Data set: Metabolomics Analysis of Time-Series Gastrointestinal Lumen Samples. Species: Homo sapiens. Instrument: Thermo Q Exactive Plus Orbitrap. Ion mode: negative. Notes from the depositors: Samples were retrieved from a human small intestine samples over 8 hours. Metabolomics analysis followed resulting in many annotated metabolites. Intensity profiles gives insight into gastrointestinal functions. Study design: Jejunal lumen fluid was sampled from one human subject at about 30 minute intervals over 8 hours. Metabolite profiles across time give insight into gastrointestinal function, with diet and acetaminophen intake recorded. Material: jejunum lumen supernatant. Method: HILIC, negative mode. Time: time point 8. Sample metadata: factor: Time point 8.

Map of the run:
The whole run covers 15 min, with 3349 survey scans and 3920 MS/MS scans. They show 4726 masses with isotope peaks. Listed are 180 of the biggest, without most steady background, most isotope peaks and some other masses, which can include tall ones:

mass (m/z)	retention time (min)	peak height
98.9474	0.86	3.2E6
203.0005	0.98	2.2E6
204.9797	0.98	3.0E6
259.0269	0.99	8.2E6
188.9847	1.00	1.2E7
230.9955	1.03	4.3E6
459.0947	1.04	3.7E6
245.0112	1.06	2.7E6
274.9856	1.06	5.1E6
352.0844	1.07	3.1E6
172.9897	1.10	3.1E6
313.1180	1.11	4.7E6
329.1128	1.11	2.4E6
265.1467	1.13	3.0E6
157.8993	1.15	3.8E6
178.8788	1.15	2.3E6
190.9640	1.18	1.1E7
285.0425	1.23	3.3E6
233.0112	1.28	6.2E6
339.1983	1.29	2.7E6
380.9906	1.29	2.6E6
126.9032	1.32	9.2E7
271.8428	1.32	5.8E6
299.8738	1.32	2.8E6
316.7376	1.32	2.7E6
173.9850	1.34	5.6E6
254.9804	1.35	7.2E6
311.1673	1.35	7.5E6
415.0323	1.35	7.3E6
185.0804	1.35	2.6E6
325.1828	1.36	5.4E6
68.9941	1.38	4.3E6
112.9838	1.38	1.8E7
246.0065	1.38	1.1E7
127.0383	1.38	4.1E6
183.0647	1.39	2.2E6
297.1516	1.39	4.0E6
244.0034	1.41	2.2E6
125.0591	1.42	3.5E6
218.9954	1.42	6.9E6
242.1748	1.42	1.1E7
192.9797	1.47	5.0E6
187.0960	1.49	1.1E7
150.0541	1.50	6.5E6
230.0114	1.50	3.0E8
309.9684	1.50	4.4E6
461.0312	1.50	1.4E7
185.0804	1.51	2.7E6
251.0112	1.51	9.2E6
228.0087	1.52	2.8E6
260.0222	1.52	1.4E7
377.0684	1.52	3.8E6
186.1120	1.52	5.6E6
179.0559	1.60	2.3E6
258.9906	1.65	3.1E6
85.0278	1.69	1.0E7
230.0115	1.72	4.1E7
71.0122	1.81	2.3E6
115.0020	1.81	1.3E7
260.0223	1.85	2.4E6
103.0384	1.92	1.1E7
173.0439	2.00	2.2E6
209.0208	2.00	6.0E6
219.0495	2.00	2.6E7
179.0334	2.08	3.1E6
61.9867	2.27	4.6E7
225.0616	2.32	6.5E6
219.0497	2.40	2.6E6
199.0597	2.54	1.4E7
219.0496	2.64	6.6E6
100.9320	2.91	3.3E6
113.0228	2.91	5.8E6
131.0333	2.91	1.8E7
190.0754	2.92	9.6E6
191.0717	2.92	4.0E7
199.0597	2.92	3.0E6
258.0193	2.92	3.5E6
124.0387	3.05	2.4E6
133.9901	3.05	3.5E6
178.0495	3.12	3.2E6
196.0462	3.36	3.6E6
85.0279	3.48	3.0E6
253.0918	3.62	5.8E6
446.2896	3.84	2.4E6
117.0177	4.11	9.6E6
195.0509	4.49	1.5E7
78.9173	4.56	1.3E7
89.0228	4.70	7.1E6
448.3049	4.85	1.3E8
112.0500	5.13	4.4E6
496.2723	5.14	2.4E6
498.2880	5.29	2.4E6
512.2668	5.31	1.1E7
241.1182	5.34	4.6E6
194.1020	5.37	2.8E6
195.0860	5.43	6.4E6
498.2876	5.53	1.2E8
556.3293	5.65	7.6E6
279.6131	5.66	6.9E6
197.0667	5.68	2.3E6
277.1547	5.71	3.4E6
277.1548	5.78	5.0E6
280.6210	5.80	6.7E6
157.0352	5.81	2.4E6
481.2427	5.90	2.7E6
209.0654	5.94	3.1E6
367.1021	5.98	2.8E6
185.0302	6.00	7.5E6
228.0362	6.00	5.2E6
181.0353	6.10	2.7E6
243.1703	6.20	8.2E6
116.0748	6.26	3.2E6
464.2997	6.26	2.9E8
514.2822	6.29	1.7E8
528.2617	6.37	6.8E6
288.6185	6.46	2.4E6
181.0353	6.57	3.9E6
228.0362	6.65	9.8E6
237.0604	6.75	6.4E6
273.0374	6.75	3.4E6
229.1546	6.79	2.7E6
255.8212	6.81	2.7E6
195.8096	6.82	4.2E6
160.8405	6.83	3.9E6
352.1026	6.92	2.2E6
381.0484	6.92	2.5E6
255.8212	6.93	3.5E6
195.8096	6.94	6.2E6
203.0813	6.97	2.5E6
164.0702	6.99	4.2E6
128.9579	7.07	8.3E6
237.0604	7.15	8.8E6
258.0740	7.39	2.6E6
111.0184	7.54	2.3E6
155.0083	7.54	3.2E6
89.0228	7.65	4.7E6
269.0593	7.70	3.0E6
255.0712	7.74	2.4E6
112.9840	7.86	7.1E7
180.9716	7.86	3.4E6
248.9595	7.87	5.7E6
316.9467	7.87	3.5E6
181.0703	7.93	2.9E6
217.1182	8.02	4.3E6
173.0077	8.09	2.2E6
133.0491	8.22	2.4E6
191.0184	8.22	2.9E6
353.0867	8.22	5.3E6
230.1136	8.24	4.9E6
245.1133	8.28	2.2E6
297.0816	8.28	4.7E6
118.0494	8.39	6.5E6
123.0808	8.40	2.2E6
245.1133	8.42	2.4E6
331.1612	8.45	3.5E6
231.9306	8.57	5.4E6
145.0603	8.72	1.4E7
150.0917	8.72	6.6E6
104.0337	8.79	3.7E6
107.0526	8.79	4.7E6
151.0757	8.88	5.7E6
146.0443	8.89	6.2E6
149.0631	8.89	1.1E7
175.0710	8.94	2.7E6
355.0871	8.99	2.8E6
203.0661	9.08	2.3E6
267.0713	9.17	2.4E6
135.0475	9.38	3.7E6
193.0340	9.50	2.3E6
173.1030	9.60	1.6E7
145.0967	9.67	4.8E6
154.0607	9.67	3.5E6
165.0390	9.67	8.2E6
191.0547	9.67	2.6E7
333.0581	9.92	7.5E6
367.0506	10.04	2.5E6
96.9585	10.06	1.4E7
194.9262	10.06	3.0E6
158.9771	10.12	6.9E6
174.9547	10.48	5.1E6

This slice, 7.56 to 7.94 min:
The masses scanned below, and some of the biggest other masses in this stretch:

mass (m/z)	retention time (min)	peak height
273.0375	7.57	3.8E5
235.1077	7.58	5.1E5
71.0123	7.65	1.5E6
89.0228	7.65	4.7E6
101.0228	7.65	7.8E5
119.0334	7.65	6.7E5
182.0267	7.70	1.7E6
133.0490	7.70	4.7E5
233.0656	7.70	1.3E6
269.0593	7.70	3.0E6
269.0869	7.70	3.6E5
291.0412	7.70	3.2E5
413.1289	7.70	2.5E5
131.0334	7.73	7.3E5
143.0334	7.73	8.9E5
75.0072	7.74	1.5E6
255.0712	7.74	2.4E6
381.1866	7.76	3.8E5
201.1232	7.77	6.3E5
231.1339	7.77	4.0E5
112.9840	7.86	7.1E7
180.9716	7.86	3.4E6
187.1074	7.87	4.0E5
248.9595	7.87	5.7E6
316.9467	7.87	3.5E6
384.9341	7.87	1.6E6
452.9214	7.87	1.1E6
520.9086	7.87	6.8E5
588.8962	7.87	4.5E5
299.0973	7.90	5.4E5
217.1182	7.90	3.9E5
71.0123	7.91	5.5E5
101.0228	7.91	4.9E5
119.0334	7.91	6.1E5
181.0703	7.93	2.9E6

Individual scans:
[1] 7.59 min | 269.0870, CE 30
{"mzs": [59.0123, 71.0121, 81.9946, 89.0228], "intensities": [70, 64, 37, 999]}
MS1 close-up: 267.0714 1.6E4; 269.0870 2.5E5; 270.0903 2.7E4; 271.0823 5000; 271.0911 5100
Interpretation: Ion formula C9H17O9-; adduct and structure open.
Peak formulas, by exact mass: 59.0123 = C2H3O2- | 71.0121 = C3H3O2- (loss of C6H14O7) | 89.0228 = C3H5O3- (loss of C6H12O6)

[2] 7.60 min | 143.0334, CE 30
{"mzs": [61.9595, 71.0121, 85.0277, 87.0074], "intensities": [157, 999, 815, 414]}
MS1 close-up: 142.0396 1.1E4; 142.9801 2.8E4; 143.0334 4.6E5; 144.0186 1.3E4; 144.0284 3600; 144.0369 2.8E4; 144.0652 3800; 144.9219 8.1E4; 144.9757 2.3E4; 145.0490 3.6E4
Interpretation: Ion formula C6H7O4-; adduct and structure open.
Peak formulas, by exact mass: 71.0121 = C3H3O2- (loss of C3H4O2) | 85.0277 = C4H5O2- (loss of C2H2O2) | 87.0074 = C3H3O3- (loss of C3H4O)

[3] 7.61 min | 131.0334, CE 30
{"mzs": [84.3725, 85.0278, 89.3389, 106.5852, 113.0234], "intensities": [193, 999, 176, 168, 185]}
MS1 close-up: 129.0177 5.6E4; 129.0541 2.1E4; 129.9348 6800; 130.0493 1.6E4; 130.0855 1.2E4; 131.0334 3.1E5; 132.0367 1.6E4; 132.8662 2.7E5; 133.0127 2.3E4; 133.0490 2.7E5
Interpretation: Best ion formula, uncertain: C5H7O4-. This scan alone may not settle the call.
Peak formulas, by exact mass: 85.0278 = C4H5O2- (loss of CH2O2) | 113.0234 = C5H5O3- (loss of H2O)

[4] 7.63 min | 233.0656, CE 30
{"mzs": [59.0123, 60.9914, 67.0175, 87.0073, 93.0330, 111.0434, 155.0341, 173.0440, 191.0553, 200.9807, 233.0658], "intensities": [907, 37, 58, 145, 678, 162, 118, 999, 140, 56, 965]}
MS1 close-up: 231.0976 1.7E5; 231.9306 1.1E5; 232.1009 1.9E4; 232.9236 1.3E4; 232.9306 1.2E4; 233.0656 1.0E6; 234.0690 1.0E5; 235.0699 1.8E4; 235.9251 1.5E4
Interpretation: Ion formula C9H13O7-; adduct and structure open.
Peak formulas, by exact mass: 59.0123 = C2H3O2- (loss of C7H10O5) | 67.0175 = C4H3O- (loss of C5H10O6) | 87.0073 = C3H3O3- (loss of C6H10O4) | 93.0330 = C6H5O- (loss of C3H8O6) | 111.0434 = C6H7O2- (loss of C3H6O5) | 155.0341 = C7H7O4- (loss of C2H6O3) | 173.0440 = C7H9O5- (loss of C2H4O2) | 191.0553 = C7H11O6- (loss of C2H2O) | 233.0658 = C9H13O7- precursor

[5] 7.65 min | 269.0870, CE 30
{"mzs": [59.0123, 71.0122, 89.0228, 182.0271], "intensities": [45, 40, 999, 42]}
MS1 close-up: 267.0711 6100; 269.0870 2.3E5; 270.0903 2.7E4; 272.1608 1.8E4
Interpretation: Ion formula C9H17O9-; adduct and structure open.
Peak formulas, by exact mass: 59.0123 = C2H3O2- | 71.0122 = C3H3O2- (loss of C6H14O7) | 89.0228 = C3H5O3- (loss of C6H12O6)

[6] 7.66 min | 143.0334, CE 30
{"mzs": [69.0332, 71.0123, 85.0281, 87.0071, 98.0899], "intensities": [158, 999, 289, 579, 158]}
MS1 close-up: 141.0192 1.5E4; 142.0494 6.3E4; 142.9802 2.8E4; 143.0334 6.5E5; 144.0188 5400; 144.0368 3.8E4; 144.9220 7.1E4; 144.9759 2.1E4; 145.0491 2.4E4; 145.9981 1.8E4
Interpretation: Ion formula C6H7O4-; adduct and structure open.
Peak formulas, by exact mass: 69.0332 = C4H5O- (loss of C2H2O3) | 71.0123 = C3H3O2- (loss of C3H4O2) | 85.0281 = C4H5O2- (loss of C2H2O2) | 87.0071 = C3H3O3- (loss of C3H4O)

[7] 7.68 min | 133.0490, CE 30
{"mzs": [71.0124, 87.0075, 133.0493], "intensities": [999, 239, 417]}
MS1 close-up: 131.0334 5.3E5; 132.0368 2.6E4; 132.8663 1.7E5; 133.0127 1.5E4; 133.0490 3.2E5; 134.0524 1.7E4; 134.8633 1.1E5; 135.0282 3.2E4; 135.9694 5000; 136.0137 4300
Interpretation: Ion formula C5H9O4-; adduct and structure open.
Peak formulas, by exact mass: 71.0124 = C3H3O2- (loss of C2H6O2) | 87.0075 = C3H3O3- (loss of C2H6O) | 133.0493 = C5H9O4- precursor

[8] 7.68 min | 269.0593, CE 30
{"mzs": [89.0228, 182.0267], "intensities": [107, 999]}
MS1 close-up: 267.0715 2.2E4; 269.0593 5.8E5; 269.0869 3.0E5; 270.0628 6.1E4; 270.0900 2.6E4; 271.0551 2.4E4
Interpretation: C11H13N2O4S-; most likely C11H14N2O4S as [M-H]-. No structure assigned.
Candidates for C11H14N2O4S [M-H]-, with the chance of each: 3-(Cystein-S-yl)paracetamol, CC(=O)Nc1ccc(O)c(SCC(N)C(=O)O)c1, p=48% | Cc1ncc(CO)c(C2NC(C(=O)O)CS2)c1O, p=4% | not listed, p=48%
Peak formulas, by exact mass: 89.0228 = C3H5O3- (loss of C8H8N2OS) | 182.0267 = C8H8NO2S- (loss of C3H5NO2)

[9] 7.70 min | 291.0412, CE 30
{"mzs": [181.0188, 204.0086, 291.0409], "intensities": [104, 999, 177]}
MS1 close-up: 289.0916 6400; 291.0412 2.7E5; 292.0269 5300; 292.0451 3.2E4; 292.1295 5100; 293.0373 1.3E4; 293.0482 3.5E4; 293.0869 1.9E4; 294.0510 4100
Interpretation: Elutes with scan 8, and together they fit one molecule, C11H14N2O4S, as [M-H]- there and [M+Na-2H]- here. Tentatively 3-(Cystein-S-yl)paracetamol, CC(=O)Nc1ccc(O)c(SCC(N)C(=O)O)c1 (C11H14N2O4S, [M+Na-2H]-). Another ion of the same compound would help confirm this.

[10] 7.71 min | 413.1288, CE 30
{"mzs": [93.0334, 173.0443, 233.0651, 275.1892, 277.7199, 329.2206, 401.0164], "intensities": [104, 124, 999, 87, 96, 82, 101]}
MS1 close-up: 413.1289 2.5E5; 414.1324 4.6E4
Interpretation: Candidate ion formulas, none certain: C15H25O13- 0.53; C16H21N4O9- 0.21. If C15H25O13-: fragment formulas: 233.0651 C9H13O7-, 173.0443 C7H9O5-, 93.0334 C6H5O-. Precursor loses C6H12O6 to 233.0651.

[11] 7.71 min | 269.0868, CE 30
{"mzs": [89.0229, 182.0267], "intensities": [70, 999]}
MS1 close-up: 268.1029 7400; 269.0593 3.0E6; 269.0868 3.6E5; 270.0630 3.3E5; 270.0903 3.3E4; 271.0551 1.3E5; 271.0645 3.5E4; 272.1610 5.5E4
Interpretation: Best ion formula, uncertain: C9H17O9-. This scan alone may not settle the call. Some main peaks are unassigned, so the spectrum may be mixed. The spectrum may be mixed.

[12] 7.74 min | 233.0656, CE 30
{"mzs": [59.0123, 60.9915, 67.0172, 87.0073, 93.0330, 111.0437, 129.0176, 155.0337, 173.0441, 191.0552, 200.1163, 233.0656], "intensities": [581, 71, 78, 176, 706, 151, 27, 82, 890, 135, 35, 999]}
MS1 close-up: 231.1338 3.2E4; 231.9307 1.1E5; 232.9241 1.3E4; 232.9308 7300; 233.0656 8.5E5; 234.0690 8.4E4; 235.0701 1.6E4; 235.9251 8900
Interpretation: Ion formula C9H13O7-; adduct and structure open.
Peak formulas, by exact mass: 59.0123 = C2H3O2- (loss of C7H10O5) | 60.9915 = CHO3- (loss of C8H12O4) | 67.0172 = C4H3O- (loss of C5H10O6) | 87.0073 = C3H3O3- (loss of C6H10O4) | 93.0330 = C6H5O- (loss of C3H8O6) | 111.0437 = C6H7O2- (loss of C3H6O5) | 155.0337 = C7H7O4- (loss of C2H6O3) | 173.0441 = C7H9O5- (loss of C2H4O2) | 191.0552 = C7H11O6- (loss of C2H2O) | 233.0656 = C9H13O7- precursor

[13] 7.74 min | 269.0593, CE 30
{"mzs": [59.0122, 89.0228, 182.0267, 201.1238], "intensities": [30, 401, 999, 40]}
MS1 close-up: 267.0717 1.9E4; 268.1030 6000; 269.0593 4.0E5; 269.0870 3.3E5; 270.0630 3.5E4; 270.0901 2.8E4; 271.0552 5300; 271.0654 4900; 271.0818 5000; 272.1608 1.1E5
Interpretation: Elutes with scan 9, and the two masses fit one molecule, C11H14N2O4S, as [M+Na-2H]- there and [M-H]- here. The ion is then C11H13N2O4S-.
Candidates for C11H14N2O4S [M-H]-, with the chance of each: 3-(Cystein-S-yl)paracetamol, CC(=O)Nc1ccc(O)c(SCC(N)C(=O)O)c1, p=48% | Cc1ncc(CO)c(C2NC(C(=O)O)CS2)c1O, p=4% | not listed, p=48%
Peak formulas, by exact mass: 89.0228 = C3H5O3- (loss of C8H8N2OS) | 182.0267 = C8H8NO2S- (loss of C3H5NO2)

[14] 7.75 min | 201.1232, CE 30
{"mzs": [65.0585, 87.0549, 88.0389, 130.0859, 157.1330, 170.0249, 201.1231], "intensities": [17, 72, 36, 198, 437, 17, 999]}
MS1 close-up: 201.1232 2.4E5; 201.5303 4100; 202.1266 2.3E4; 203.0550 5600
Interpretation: [M-H]- of C9H18N2O3; a weak lead is Ala-Leu, CC(C)CC(NC(=O)C(C)N)C(=O)O or something close to it.
Peak formulas, by exact mass: 87.0549 = C3H7N2O- (loss of C6H10O2) | 88.0389 = C3H6NO2- (loss of C6H11NO) | 130.0859 = C6H12NO2- (loss of C3H5NO) | 157.1330 = C8H17N2O- (loss of CO2) | 201.1231 = C9H17N2O3- precursor

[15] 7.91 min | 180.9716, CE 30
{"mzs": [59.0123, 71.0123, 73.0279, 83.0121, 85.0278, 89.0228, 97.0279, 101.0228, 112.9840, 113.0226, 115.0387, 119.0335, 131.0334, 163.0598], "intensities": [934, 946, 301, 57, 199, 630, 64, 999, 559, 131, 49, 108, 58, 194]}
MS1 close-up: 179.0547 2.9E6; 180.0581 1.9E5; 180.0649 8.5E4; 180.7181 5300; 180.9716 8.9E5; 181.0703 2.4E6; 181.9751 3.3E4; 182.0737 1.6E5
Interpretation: Candidate ion formulas, none certain: C4H6O4PS- 0.17. The spectrum may be mixed.

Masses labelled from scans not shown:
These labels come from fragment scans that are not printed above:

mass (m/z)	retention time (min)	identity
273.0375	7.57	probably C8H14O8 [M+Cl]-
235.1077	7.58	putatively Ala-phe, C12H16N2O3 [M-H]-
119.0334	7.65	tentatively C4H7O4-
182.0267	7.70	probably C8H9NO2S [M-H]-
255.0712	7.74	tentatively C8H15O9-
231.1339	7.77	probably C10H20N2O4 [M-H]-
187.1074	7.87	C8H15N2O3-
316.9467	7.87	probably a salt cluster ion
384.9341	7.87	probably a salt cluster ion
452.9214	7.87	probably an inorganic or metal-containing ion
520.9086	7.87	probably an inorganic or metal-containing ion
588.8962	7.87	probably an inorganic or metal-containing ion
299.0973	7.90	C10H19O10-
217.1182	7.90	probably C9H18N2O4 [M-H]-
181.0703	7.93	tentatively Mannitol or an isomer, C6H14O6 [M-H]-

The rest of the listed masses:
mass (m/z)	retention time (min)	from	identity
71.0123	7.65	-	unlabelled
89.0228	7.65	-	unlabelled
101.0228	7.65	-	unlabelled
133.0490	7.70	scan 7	C5H9O4-
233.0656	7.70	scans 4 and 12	C9H13O7-
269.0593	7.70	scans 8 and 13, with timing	probably [M-H]- of the molecule that gives 291.0412 (tentatively 3-(Cystein-S-yl)paracetamol)
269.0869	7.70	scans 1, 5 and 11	C9H17O9-
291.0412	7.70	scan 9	tentatively 3-(Cystein-S-yl)paracetamol, C11H14N2O4S [M+Na-2H]-
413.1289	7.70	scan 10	unlabelled
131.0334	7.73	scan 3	tentatively C5H7O4-
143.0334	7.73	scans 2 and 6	C6H7O4-
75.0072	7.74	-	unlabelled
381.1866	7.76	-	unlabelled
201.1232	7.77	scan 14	tentatively Ala-Leu or an isomer, C9H18N2O3 [M-H]-
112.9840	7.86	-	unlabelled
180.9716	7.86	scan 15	unlabelled
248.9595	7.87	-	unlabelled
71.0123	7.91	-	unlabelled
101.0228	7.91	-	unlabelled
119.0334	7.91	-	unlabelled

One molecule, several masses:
- At 7.70 min, 2 masses probably come from one molecule, tentatively 3-(Cystein-S-yl)paracetamol (C11H14N2O4S): 291.0412 [M+Na-2H]- and 269.0593 [M-H]-.